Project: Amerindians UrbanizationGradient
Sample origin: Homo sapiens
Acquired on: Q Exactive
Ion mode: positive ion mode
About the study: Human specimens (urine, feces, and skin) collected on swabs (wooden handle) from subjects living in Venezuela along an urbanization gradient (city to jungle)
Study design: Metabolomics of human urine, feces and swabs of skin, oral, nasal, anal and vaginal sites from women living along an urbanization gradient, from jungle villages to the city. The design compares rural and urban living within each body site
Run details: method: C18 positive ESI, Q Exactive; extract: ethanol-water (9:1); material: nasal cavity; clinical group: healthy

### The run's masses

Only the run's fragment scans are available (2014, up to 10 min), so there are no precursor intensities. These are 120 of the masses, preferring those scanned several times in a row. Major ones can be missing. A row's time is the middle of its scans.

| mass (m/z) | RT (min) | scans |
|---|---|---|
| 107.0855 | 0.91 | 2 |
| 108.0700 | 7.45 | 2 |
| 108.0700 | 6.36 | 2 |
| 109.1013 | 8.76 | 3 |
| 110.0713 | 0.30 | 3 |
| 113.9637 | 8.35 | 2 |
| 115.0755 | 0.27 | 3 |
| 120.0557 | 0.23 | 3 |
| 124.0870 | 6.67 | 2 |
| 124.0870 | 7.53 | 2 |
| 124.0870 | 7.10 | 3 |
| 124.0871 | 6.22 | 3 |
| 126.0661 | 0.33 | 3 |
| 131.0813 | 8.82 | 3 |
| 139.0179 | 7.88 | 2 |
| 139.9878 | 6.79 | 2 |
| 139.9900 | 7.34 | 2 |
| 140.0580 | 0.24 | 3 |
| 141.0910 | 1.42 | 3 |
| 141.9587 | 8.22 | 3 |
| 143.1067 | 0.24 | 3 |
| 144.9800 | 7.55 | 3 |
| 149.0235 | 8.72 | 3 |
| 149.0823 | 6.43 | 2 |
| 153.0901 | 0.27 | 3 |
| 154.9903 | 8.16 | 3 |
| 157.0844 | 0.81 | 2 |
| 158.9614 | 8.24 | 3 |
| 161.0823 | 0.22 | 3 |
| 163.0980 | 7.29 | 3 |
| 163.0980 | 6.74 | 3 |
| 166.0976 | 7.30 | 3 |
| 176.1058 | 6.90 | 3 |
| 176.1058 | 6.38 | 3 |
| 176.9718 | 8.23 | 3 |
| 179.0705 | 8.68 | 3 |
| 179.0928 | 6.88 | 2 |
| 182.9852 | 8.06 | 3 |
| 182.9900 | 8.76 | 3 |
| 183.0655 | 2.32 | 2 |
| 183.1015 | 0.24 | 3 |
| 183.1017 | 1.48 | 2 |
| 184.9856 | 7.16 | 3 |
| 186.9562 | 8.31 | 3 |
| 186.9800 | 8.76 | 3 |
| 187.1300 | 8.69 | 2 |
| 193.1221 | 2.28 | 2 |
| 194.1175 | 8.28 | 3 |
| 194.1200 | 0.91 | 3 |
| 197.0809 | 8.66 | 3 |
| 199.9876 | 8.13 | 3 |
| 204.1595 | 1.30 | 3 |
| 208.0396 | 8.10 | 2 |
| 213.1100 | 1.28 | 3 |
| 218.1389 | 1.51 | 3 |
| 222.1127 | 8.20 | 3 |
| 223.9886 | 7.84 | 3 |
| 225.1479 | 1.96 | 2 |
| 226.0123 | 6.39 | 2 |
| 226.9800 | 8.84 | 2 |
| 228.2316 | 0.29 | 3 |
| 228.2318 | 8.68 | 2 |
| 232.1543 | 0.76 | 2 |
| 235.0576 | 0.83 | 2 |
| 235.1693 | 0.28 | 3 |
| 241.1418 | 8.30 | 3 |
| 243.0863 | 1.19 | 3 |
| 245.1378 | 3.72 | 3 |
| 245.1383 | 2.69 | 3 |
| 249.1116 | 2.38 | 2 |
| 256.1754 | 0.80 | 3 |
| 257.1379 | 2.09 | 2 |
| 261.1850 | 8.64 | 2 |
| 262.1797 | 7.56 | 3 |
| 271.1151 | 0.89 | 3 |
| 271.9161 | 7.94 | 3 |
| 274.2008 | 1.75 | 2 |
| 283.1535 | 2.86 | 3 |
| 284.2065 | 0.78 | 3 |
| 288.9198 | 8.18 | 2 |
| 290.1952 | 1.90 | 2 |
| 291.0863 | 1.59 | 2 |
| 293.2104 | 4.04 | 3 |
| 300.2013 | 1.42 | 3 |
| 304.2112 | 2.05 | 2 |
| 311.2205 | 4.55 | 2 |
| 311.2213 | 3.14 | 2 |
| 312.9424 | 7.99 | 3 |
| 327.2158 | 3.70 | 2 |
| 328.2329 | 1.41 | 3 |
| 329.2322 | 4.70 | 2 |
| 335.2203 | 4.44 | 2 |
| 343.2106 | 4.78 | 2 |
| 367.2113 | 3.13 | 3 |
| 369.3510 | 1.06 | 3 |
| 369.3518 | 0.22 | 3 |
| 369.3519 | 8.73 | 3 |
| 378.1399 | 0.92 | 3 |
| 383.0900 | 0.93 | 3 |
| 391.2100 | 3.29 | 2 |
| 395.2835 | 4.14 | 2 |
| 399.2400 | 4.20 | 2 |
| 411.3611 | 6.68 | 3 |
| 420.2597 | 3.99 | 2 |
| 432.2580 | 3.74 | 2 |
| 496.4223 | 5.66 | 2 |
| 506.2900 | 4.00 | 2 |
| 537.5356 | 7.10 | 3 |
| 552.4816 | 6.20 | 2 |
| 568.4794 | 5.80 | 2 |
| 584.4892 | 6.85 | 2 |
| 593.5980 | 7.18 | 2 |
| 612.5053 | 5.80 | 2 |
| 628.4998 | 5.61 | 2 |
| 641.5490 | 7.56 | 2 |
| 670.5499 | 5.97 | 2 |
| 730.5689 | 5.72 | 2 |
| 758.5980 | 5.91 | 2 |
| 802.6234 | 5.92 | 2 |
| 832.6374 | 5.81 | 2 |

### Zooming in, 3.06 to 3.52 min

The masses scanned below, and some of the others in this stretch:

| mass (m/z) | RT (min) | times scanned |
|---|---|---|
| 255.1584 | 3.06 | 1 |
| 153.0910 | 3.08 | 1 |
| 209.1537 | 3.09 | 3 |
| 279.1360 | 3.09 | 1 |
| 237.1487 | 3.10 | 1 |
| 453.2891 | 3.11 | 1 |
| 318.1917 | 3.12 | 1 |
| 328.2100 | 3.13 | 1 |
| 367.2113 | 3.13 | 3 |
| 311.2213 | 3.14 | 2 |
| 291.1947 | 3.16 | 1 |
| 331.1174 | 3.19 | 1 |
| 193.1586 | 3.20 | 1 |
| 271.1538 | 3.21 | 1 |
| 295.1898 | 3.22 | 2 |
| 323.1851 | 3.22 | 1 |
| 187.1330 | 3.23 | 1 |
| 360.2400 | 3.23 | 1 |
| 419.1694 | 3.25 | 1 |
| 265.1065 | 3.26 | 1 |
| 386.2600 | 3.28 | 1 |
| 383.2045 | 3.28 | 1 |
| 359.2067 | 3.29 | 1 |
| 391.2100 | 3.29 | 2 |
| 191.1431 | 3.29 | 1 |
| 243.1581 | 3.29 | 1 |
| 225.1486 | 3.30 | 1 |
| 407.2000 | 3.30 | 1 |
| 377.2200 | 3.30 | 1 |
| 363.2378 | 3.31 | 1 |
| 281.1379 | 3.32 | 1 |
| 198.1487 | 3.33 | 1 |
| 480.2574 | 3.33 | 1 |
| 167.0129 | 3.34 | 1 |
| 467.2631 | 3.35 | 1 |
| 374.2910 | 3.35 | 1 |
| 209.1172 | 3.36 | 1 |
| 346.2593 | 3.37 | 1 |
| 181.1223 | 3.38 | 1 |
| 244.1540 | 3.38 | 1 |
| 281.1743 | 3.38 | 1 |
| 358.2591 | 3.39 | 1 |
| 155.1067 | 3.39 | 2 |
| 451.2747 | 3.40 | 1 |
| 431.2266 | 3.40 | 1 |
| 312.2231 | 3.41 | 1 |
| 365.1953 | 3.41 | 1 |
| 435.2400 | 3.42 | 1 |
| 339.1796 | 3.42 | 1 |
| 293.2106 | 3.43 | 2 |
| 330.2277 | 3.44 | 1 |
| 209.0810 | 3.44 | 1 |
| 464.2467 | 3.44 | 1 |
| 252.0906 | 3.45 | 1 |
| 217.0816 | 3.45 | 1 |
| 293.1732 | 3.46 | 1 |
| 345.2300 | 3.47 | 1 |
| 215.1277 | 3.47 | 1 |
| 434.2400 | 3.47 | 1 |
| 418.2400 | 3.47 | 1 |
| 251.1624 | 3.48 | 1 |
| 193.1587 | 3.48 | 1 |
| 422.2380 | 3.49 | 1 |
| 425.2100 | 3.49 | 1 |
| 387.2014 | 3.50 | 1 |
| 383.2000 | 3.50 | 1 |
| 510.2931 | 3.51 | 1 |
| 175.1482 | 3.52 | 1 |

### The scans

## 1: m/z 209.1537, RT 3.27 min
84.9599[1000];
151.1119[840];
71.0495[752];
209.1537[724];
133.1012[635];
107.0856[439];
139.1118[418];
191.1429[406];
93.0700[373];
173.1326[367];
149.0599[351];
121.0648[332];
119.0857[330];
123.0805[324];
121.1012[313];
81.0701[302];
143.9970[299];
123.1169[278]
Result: Ion C13H21O2+, likely [M+H]+ of C13H20O2; structure open.
Assigned peaks:
- 71.0495: C4H7O+
- 81.0701: C6H9+
- 93.0700: C7H9+
- 107.0856: C8H11+
- 119.0857: C9H11+
- 121.0648: C8H9O+
- 123.0805: C8H11O+
- 123.1169: C9H15+
- 133.1012: C10H13+
- 139.1118: C9H15O+
- 151.1119: C10H15O+
- 173.1326: C13H17+
- 191.1429: C13H19O+
- 209.1537: C13H21O2+ (precursor)
Candidates for C13H20O2 [M+H]+, with the chance of each:
- CC(=O)C=CC12OC1(C)CCCC2(C)C (0.10)
- CC(=O)C=CC1C(C)=CC(O)CC1(C)C (0.06)
- none of these (0.84)

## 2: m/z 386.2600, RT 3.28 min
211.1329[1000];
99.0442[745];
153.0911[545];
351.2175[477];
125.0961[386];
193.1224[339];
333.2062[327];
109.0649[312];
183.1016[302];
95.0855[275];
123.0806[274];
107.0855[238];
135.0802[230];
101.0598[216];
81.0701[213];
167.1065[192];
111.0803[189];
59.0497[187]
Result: By mass alone: 123.0806 C8H11O+, 111.0803 C7H11O+, 109.0649 C7H9O+, 107.0855 C8H11+, 101.0598 C5H9O2+, 99.0442 C5H7O2+, 95.0855 C7H11+, 81.0701 C6H9+, 59.0497 C3H7O+. No formula scored well. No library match.

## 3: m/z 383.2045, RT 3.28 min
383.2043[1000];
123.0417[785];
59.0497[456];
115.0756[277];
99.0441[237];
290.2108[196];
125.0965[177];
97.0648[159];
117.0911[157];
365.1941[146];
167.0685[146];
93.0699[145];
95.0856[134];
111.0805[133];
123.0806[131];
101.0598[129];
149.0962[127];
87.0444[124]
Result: Tentatively Tributyl citrate, CCCCOC(=O)CC(O)(CC(=O)OCCCC)C(=O)OCCCC (C18H32O7, [M+Na]+). This spectrum alone may not be enough to confirm it.
Assigned peaks:
- 59.0497: C3H7O+
- 87.0444: C4H7O2+
- 93.0699: C7H9+
- 95.0856: C7H11+
- 97.0648: C6H9O+
- 99.0441: C5H7O2+
- 101.0598: C5H9O2+
- 111.0805: C7H11O+
- 115.0756: C6H11O2+
- 117.0911: C6H13O2+
- 123.0417: C5H8NaO2+
- 123.0806: C8H11O+
- 149.0962: C10H13O+
- 167.0685: C7H12NaO3+
- 365.1941: C18H30NaO6+
- 383.2043: C18H32NaO7+ (precursor)
Candidates for C18H32O7 [M+Na]+, with the chance of each:
- Tributyl citrate, CCCCOC(=O)CC(O)(CC(=O)OCCCC)C(=O)OCCCC (0.53)
- none of these (0.47)

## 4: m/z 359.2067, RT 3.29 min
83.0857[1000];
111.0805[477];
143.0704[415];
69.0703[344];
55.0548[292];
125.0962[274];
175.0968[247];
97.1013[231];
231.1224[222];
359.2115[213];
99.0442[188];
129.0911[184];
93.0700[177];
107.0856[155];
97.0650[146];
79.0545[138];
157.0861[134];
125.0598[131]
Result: Ion formula probably C18H31O7+.
Assigned peaks:
- 55.0548: C4H7+
- 69.0703: C5H9+
- 79.0545: C6H7+
- 83.0857: C6H11+
- 93.0700: C7H9+
- 97.0650: C6H9O+
- 97.1013: C7H13+
- 99.0442: C5H7O2+
- 107.0856: C8H11+
- 111.0805: C7H11O+
- 125.0598: C7H9O2+
- 129.0911: C7H13O2+
- 143.0704: C7H11O3+
- 157.0861: C8H13O3+
- 175.0968: C8H15O4+
- 231.1224: C11H19O5+
Candidates for C18H30O7 [M+H]+, with the chance of each:
- 9-[(8-carboxyoctanoyl)oxy]-9-oxononanoic acid, O=C(O)CCCCCCCC(=O)OC(=O)CCCCCCCC(=O)O (0.16)
- none of these (0.84)

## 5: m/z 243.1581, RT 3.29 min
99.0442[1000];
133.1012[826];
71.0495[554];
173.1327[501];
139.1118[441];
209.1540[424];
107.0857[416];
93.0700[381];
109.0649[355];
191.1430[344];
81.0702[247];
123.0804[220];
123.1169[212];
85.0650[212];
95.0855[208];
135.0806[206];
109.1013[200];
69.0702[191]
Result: Ion C13H23O4+, likely [M+H]+ of C13H22O4; structure open.
Assigned peaks:
- 69.0702: C5H9+
- 71.0495: C4H7O+
- 81.0702: C6H9+
- 85.0650: C5H9O+
- 93.0700: C7H9+
- 95.0855: C7H11+
- 99.0442: C5H7O2+
- 107.0857: C8H11+
- 109.0649: C7H9O+
- 109.1013: C8H13+
- 123.0804: C8H11O+
- 123.1169: C9H15+
- 133.1012: C10H13+
- 139.1118: C9H15O+

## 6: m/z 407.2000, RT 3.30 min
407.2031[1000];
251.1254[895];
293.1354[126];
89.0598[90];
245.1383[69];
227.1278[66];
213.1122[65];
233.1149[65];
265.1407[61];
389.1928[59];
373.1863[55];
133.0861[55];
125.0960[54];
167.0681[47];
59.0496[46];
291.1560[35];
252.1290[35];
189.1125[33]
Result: By mass alone: 133.0861 C6H13O3+, 89.0598 C4H9O2+, 59.0496 C3H7O+. No formula scored well. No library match.

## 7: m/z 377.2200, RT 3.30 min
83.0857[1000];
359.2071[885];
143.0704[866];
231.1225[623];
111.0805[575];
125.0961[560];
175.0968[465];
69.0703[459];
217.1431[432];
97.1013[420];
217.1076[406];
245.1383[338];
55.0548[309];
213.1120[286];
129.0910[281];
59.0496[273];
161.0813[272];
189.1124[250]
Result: By mass alone: 143.0704 C7H11O3+, 129.0910 C7H13O2+, 111.0805 C7H11O+, 97.1013 C7H13+, 83.0857 C6H11+, 69.0703 C5H9+, 59.0496 C3H7O+, 55.0548 C4H7+. Ranked ion formulas (unconfirmed): C19H29N4O4+, score 0.29. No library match.

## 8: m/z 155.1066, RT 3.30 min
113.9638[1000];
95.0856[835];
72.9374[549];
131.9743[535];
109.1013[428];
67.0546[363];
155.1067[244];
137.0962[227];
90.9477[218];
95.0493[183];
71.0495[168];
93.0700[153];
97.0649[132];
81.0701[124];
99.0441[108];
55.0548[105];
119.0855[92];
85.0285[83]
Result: Ion C9H15O2+, likely [M+H]+ of C9H14O2; structure open.
Assigned peaks:
- 55.0548: C4H7+
- 67.0546: C5H7+
- 71.0495: C4H7O+
- 81.0701: C6H9+
- 85.0285: C4H5O2+
- 93.0700: C7H9+
- 95.0493: C6H7O+
- 95.0856: C7H11+
- 97.0649: C6H9O+
- 99.0441: C5H7O2+
- 109.1013: C8H13+
- 119.0855: C9H11+
- 137.0962: C9H13O+
- 155.1067: C9H15O2+ (precursor)

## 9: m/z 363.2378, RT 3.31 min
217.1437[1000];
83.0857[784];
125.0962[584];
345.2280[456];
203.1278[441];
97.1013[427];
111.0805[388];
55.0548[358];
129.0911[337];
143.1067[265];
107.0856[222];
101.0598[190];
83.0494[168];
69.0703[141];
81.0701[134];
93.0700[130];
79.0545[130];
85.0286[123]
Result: Ion formula probably C18H35O7+.
Assigned peaks:
- 55.0548: C4H7+
- 69.0703: C5H9+
- 79.0545: C6H7+
- 81.0701: C6H9+
- 83.0494: C5H7O+
- 83.0857: C6H11+
- 85.0286: C4H5O2+
- 93.0700: C7H9+
- 97.1013: C7H13+
- 101.0598: C5H9O2+
- 107.0856: C8H11+
- 111.0805: C7H11O+
- 129.0911: C7H13O2+
- 143.1067: C8H15O2+
- 203.1278: C10H19O4+
- 217.1437: C11H21O4+
- 345.2280: C18H33O6+

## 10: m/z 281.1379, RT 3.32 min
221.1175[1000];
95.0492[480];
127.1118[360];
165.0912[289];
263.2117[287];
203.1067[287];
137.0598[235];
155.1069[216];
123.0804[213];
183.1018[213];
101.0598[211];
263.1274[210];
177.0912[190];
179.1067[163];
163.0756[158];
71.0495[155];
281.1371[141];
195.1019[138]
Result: Ion C15H21O5+, likely [M+H]+ of C15H20O5; structure open.
Assigned peaks:
- 71.0495: C4H7O+
- 95.0492: C6H7O+
- 101.0598: C5H9O2+
- 123.0804: C8H11O+
- 127.1118: C8H15O+
- 137.0598: C8H9O2+
- 155.1069: C9H15O2+
- 163.0756: C10H11O2+
- 165.0912: C10H13O2+
- 177.0912: C11H13O2+
- 179.1067: C11H15O2+
- 183.1018: C10H15O3+
- 195.1019: C11H15O3+
- 203.1067: C13H15O2+
- 221.1175: C13H17O3+
- 263.1274: C15H19O4+
- 281.1371: C15H21O5+ (precursor)
Candidates for C15H20O5 [M+H]+, with the chance of each:
- Phaseic acid, CC(C=CC1(O)C2(C)COC1(C)CC(=O)C2)=CC(=O)O (0.31)
- none of these (0.69)

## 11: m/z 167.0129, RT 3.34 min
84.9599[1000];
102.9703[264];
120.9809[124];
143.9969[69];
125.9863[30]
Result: Likely inorganic or metal-containing ion.

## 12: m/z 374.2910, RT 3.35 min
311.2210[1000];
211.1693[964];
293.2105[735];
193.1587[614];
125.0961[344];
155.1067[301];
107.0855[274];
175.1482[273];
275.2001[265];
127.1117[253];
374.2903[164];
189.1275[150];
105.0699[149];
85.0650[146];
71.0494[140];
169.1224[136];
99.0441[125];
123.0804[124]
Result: Ion formula probably C20H40NO5+. This spectrum alone may not be enough to confirm it.
Assigned peaks:
- 71.0494: C4H7O+
- 85.0650: C5H9O+
- 99.0441: C5H7O2+
- 105.0699: C8H9+
- 107.0855: C8H11+
- 123.0804: C8H11O+
- 127.1117: C8H15O+
- 155.1067: C9H15O2+
- 169.1224: C10H17O2+
- 175.1482: C13H19+
- 189.1275: C13H17O+
- 193.1587: C13H21O+
- 211.1693: C13H23O2+
- 275.2001: C18H27O2+
- 293.2105: C18H29O3+
- 311.2210: C18H31O4+
- 374.2903: C20H40NO5+ (precursor)

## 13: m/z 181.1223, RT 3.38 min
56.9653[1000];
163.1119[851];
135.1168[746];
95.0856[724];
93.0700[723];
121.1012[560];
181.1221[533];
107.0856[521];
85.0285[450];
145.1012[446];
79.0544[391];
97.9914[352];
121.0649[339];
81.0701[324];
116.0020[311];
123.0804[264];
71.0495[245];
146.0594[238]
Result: Ion formula C11H17O2+; adduct and structure open.
Assigned peaks:
- 71.0495: C4H7O+
- 79.0544: C6H7+
- 81.0701: C6H9+
- 85.0285: C4H5O2+
- 93.0700: C7H9+
- 95.0856: C7H11+
- 107.0856: C8H11+
- 121.0649: C8H9O+
- 123.0804: C8H11O+
- 135.1168: C10H15+
- 145.1012: C11H13+
- 163.1119: C11H15O+
- 181.1221: C11H17O2+ (precursor)

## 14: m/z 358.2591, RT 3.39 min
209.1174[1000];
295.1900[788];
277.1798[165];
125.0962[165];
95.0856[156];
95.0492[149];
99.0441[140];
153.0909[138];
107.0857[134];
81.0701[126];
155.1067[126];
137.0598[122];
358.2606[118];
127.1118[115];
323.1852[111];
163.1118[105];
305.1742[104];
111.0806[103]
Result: Ion C19H36NO5+, likely [M+NH4]+ of C19H32O5; structure open. This scan alone may not settle the call.
Assigned peaks:
- 81.0701: C6H9+
- 95.0492: C6H7O+
- 95.0856: C7H11+
- 99.0441: C5H7O2+
- 107.0857: C8H11+
- 111.0806: C7H11O+
- 127.1118: C8H15O+
- 137.0598: C8H9O2+
- 153.0909: C9H13O2+
- 155.1067: C9H15O2+
- 163.1118: C11H15O+
- 277.1798: C17H25O3+
- 295.1900: C17H27O4+
- 358.2606: C19H36NO5+ (precursor)

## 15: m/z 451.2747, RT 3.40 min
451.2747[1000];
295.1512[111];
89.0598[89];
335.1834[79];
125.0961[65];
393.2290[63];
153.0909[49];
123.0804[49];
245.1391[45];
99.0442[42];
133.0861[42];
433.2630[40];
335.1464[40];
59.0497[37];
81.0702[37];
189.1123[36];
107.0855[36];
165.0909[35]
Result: By mass alone: 133.0861 C6H13O3+, 123.0804 C8H11O+, 107.0855 C8H11+, 99.0442 C5H7O2+, 89.0598 C4H9O2+, 81.0702 C6H9+, 59.0497 C3H7O+. No formula scored well. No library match.

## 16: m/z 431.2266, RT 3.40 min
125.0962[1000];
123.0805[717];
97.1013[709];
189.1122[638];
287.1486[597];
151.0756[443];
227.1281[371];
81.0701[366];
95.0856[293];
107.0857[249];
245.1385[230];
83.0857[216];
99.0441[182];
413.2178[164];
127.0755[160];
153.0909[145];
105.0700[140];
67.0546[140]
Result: Ion formula probably C21H35O9+.
Assigned peaks:
- 67.0546: C5H7+
- 81.0701: C6H9+
- 83.0857: C6H11+
- 95.0856: C7H11+
- 97.1013: C7H13+
- 99.0441: C5H7O2+
- 105.0700: C8H9+
- 107.0857: C8H11+
- 123.0805: C8H11O+
- 127.0755: C7H11O2+
- 151.0756: C9H11O2+
- 153.0909: C9H13O2+
- 189.1122: C9H17O4+
- 227.1281: C12H19O4+
- 245.1385: C12H21O5+
- 287.1486: C14H23O6+
- 413.2178: C21H33O8+

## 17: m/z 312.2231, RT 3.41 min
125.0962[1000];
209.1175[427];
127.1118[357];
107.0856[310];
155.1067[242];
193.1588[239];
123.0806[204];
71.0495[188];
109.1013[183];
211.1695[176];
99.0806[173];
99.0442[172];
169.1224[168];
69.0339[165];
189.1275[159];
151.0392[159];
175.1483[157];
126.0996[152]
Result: By mass alone: 109.1013 C8H13+, 107.0856 C8H11+, 99.0806 C6H11O+, 99.0442 C5H7O2+, 71.0495 C4H7O+, 69.0339 C4H5O+. No formula scored well. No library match.

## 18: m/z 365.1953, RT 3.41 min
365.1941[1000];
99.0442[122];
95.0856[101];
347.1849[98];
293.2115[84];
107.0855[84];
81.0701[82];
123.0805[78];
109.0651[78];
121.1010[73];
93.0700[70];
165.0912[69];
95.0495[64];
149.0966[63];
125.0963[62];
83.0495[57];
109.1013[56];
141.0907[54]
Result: Ion formula C20H29O6+; adduct and structure open. This scan alone may not settle the call.
Assigned peaks:
- 81.0701: C6H9+
- 83.0495: C5H7O+
- 93.0700: C7H9+
- 95.0495: C6H7O+
- 95.0856: C7H11+
- 99.0442: C5H7O2+
- 107.0855: C8H11+
- 109.0651: C7H9O+
- 109.1013: C8H13+
- 123.0805: C8H11O+
- 141.0907: C8H13O2+
- 149.0966: C10H13O+
- 165.0912: C10H13O2+
- 293.2115: C18H29O3+
- 347.1849: C20H27O5+
- 365.1941: C20H29O6+ (precursor)

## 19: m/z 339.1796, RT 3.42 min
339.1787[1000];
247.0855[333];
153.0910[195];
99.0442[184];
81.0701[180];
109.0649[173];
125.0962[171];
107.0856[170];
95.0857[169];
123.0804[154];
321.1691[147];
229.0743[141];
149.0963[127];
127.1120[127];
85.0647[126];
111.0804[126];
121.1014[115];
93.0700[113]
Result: Ion formula probably C18H27O6+. Another ion of the same compound would help confirm this.
Assigned peaks:
- 81.0701: C6H9+
- 85.0647: C5H9O+
- 93.0700: C7H9+
- 95.0857: C7H11+
- 99.0442: C5H7O2+
- 107.0856: C8H11+
- 109.0649: C7H9O+
- 111.0804: C7H11O+
- 123.0804: C8H11O+
- 127.1120: C8H15O+
- 149.0963: C10H13O+
- 153.0910: C9H13O2+
- 321.1691: C18H25O5+
- 339.1787: C18H27O6+ (precursor)

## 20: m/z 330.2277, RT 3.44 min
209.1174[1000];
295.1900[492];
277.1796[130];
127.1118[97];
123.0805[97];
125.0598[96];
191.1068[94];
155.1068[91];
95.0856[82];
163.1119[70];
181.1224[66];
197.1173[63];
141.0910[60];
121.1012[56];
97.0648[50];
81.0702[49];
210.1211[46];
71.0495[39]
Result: Ion C17H32NO5+, likely [M+NH4]+ of C17H28O5; structure open. Much of the strong signal is not assigned to this ion.

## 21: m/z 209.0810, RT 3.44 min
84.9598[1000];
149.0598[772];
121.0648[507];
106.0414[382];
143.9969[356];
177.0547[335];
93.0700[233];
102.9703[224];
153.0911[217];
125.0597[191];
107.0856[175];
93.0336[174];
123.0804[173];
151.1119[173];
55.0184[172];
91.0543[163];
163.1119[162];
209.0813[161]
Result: Ion formula C11H13O4+; adduct and structure open.
Assigned peaks:
- 55.0184: C3H3O+
- 91.0543: C7H7+
- 93.0336: C6H5O+
- 93.0700: C7H9+
- 106.0414: C7H6O+•
- 107.0856: C8H11+
- 121.0648: C8H9O+
- 123.0804: C8H11O+
- 125.0597: C7H9O2+
- 149.0598: C9H9O2+
- 153.0911: C9H13O2+
- 177.0547: C10H9O3+
- 209.0813: C11H13O4+ (precursor)

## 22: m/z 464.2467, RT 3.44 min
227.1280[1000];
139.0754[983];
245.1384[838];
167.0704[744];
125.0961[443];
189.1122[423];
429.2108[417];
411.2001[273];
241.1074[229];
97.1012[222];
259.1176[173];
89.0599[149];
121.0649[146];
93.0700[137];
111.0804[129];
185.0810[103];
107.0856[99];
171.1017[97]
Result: Ion formula probably C21H38NO10+.
Assigned peaks:
- 89.0599: C4H9O2+
- 93.0700: C7H9+
- 97.1012: C7H13+
- 107.0856: C8H11+
- 111.0804: C7H11O+
- 121.0649: C8H9O+
- 139.0754: C8H11O2+
- 167.0704: C9H11O3+
- 171.1017: C9H15O3+
- 185.0810: C9H13O4+
- 189.1122: C9H17O4+
- 227.1280: C12H19O4+
- 241.1074: C12H17O5+
- 245.1384: C12H21O5+
- 259.1176: C12H19O6+
- 411.2001: C21H31O8+
- 429.2108: C21H33O9+

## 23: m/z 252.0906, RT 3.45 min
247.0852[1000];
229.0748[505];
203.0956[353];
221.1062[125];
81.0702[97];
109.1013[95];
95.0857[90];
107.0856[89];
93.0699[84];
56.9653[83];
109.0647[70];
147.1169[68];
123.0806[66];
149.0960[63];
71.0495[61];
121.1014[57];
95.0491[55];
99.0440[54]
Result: By mass alone: 149.0960 C10H13O+, 147.1169 C11H15+, 123.0806 C8H11O+, 109.1013 C8H13+, 109.0647 C7H9O+, 107.0856 C8H11+, 99.0440 C5H7O2+, 95.0857 C7H11+, 95.0491 C6H7O+, 93.0699 C7H9+, 81.0702 C6H9+, 71.0495 C4H7O+. No formula scored well. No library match.

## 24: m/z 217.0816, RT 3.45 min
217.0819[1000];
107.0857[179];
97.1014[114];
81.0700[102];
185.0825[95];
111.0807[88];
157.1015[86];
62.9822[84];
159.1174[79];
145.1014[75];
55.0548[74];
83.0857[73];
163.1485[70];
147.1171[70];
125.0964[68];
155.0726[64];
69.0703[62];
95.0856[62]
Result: Ion formula probably C8H13N2O5+. This spectrum alone may not be enough to confirm it.

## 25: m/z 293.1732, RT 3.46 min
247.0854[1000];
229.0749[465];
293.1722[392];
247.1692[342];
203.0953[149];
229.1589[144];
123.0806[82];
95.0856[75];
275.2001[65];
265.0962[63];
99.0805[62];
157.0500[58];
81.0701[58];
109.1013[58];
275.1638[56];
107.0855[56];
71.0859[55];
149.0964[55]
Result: Ion formula probably C17H25O4+. This scan alone may not settle the call. Much of the strong signal is not assigned to this ion.

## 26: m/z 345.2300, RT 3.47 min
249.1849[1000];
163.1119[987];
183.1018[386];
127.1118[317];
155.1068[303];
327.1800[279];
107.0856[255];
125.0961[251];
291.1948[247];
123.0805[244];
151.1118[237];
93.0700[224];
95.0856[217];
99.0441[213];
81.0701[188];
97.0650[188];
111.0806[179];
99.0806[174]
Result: By mass alone: 155.1068 C9H15O2+, 151.1118 C10H15O+, 127.1118 C8H15O+, 123.0805 C8H11O+, 111.0806 C7H11O+, 107.0856 C8H11+, 99.0806 C6H11O+, 99.0441 C5H7O2+, 97.0650 C6H9O+, 95.0856 C7H11+, 93.0700 C7H9+, 81.0701 C6H9+. No formula scored well. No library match.

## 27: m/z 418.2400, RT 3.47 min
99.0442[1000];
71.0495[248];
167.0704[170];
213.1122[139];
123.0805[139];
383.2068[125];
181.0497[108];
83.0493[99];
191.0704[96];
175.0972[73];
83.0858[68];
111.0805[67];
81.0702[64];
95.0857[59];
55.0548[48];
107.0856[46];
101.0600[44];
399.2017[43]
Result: By mass alone: 123.0805 C8H11O+, 111.0805 C7H11O+, 99.0442 C5H7O2+, 95.0857 C7H11+, 83.0858 C6H11+, 83.0493 C5H7O+, 81.0702 C6H9+, 71.0495 C4H7O+. Ranked ion formulas (unconfirmed): C18H37NNaO8+, score 0.09. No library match.

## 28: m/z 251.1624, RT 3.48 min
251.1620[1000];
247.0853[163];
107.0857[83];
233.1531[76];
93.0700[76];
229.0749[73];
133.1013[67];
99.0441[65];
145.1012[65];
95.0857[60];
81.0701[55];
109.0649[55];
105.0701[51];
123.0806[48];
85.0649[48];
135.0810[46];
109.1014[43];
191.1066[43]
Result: Losses from the precursor: H2O to 233.1531. By mass alone: 145.1012 C11H13+, 133.1013 C10H13+, 123.0806 C8H11O+, 109.1014 C8H13+, 109.0649 C7H9O+, 107.0857 C8H11+, 99.0441 C5H7O2+, 95.0857 C7H11+, 93.0700 C7H9+, 85.0649 C5H9O+, 81.0701 C6H9+. No formula scored well. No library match.

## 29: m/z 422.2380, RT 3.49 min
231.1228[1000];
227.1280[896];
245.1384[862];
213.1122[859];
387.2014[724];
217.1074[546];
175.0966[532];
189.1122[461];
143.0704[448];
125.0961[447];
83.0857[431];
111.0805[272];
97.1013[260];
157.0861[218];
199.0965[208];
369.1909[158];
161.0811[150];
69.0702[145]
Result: Ion formula probably C19H36NO9+.
Assigned peaks:
- 69.0702: C5H9+
- 83.0857: C6H11+
- 97.1013: C7H13+
- 111.0805: C7H11O+
- 143.0704: C7H11O3+
- 157.0861: C8H13O3+
- 161.0811: C7H13O4+
- 175.0966: C8H15O4+
- 189.1122: C9H17O4+
- 199.0965: C10H15O4+
- 213.1122: C11H17O4+
- 217.1074: C10H17O5+
- 227.1280: C12H19O4+
- 231.1228: C11H19O5+
- 245.1384: C12H21O5+
- 369.1909: C19H29O7+
- 387.2014: C19H31O8+

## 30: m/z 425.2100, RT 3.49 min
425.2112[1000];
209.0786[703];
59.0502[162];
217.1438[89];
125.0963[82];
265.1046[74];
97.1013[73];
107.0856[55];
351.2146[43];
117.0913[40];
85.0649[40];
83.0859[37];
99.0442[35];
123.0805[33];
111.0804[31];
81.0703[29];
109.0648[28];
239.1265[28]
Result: By mass alone: 117.0913 C6H13O2+, 107.0856 C8H11+, 99.0442 C5H7O2+, 97.1013 C7H13+, 85.0649 C5H9O+, 83.0859 C6H11+. No formula scored well. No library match.

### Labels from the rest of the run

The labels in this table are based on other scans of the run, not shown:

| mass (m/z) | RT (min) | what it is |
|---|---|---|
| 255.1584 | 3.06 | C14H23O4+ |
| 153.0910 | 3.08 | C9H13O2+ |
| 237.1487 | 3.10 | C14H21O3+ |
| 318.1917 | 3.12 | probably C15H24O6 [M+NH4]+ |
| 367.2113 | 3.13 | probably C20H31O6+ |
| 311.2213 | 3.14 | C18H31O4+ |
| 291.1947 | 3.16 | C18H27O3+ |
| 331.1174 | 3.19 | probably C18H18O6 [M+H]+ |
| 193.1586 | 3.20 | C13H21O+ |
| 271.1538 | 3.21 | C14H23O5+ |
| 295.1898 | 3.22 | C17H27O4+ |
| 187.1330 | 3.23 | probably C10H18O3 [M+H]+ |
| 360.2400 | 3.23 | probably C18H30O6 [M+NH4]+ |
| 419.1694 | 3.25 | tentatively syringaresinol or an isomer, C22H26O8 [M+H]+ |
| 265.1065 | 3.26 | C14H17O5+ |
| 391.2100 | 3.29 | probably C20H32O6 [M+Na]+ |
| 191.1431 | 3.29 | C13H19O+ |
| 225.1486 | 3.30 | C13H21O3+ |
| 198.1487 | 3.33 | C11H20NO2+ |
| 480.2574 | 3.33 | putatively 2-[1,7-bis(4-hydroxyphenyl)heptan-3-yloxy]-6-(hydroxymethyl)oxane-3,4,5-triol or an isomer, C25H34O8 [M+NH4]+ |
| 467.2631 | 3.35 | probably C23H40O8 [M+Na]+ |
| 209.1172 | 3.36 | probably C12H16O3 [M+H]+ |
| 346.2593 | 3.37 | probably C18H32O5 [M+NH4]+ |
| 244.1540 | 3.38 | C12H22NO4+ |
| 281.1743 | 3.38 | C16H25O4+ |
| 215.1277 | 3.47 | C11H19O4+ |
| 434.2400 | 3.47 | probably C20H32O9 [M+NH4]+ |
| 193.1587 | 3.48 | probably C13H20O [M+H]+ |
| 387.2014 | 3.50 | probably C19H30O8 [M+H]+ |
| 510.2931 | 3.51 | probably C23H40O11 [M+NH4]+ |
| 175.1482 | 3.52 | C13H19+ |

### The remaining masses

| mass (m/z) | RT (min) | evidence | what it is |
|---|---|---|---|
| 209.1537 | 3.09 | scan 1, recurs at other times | probably C13H20O2 [M+H]+ (perhaps background, or a peak's tail) |
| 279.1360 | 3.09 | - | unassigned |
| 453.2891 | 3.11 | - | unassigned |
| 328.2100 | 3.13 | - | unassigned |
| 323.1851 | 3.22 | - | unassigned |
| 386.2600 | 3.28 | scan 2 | unassigned |
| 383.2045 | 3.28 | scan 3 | tentatively Tributyl citrate, C18H32O7 [M+Na]+, usually a lab contaminant |
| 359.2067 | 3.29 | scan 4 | tentatively C18H31O7+ |
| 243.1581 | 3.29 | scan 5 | probably C13H22O4 [M+H]+ |
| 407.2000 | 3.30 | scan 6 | unassigned |
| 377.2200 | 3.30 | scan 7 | unassigned |
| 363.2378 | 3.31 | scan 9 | tentatively C18H35O7+ |
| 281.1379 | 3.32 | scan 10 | probably C15H20O5 [M+H]+ |
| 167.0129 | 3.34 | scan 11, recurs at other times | probably an inorganic or metal-containing ion (perhaps background, or a peak's tail) |
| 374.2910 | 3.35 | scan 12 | tentatively C20H40NO5+ |
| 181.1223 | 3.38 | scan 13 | C11H17O2+ |
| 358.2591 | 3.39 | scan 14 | probably C19H32O5 [M+NH4]+ |
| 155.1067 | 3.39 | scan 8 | probably C9H14O2 [M+H]+ |
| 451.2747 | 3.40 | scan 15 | unassigned |
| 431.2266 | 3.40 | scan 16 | tentatively C21H35O9+ |
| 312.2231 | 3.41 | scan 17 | unassigned |
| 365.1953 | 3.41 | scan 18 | probably C20H29O6+ |
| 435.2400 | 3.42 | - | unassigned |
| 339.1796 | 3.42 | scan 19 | tentatively C18H27O6+ |
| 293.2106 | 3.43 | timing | probably [M+H-2H2O]+ of the molecule that gives 346.2593 (C18H32O5) |
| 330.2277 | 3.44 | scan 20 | probably C17H28O5 [M+NH4]+ (the spectrum may be mixed) |
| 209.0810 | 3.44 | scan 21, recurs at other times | C11H13O4+ (perhaps background, or a peak's tail) |
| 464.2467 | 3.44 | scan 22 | tentatively C21H38NO10+ |
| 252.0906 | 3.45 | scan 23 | unassigned |
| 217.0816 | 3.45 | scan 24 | tentatively C8H13N2O5+ |
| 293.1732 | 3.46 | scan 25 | tentatively C17H25O4+ (the spectrum may be mixed) |
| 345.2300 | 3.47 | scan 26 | unassigned |
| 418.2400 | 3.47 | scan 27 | unassigned |
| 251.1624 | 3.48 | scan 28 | unassigned |
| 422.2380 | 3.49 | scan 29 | tentatively C19H36NO9+ |
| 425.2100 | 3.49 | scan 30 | unassigned |
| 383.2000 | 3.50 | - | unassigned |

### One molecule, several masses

- At 3.37 min, 2 masses probably come from one molecule, C18H32O5: 346.2593 [M+NH4]+ and 293.2106 [M+H-2H2O]+.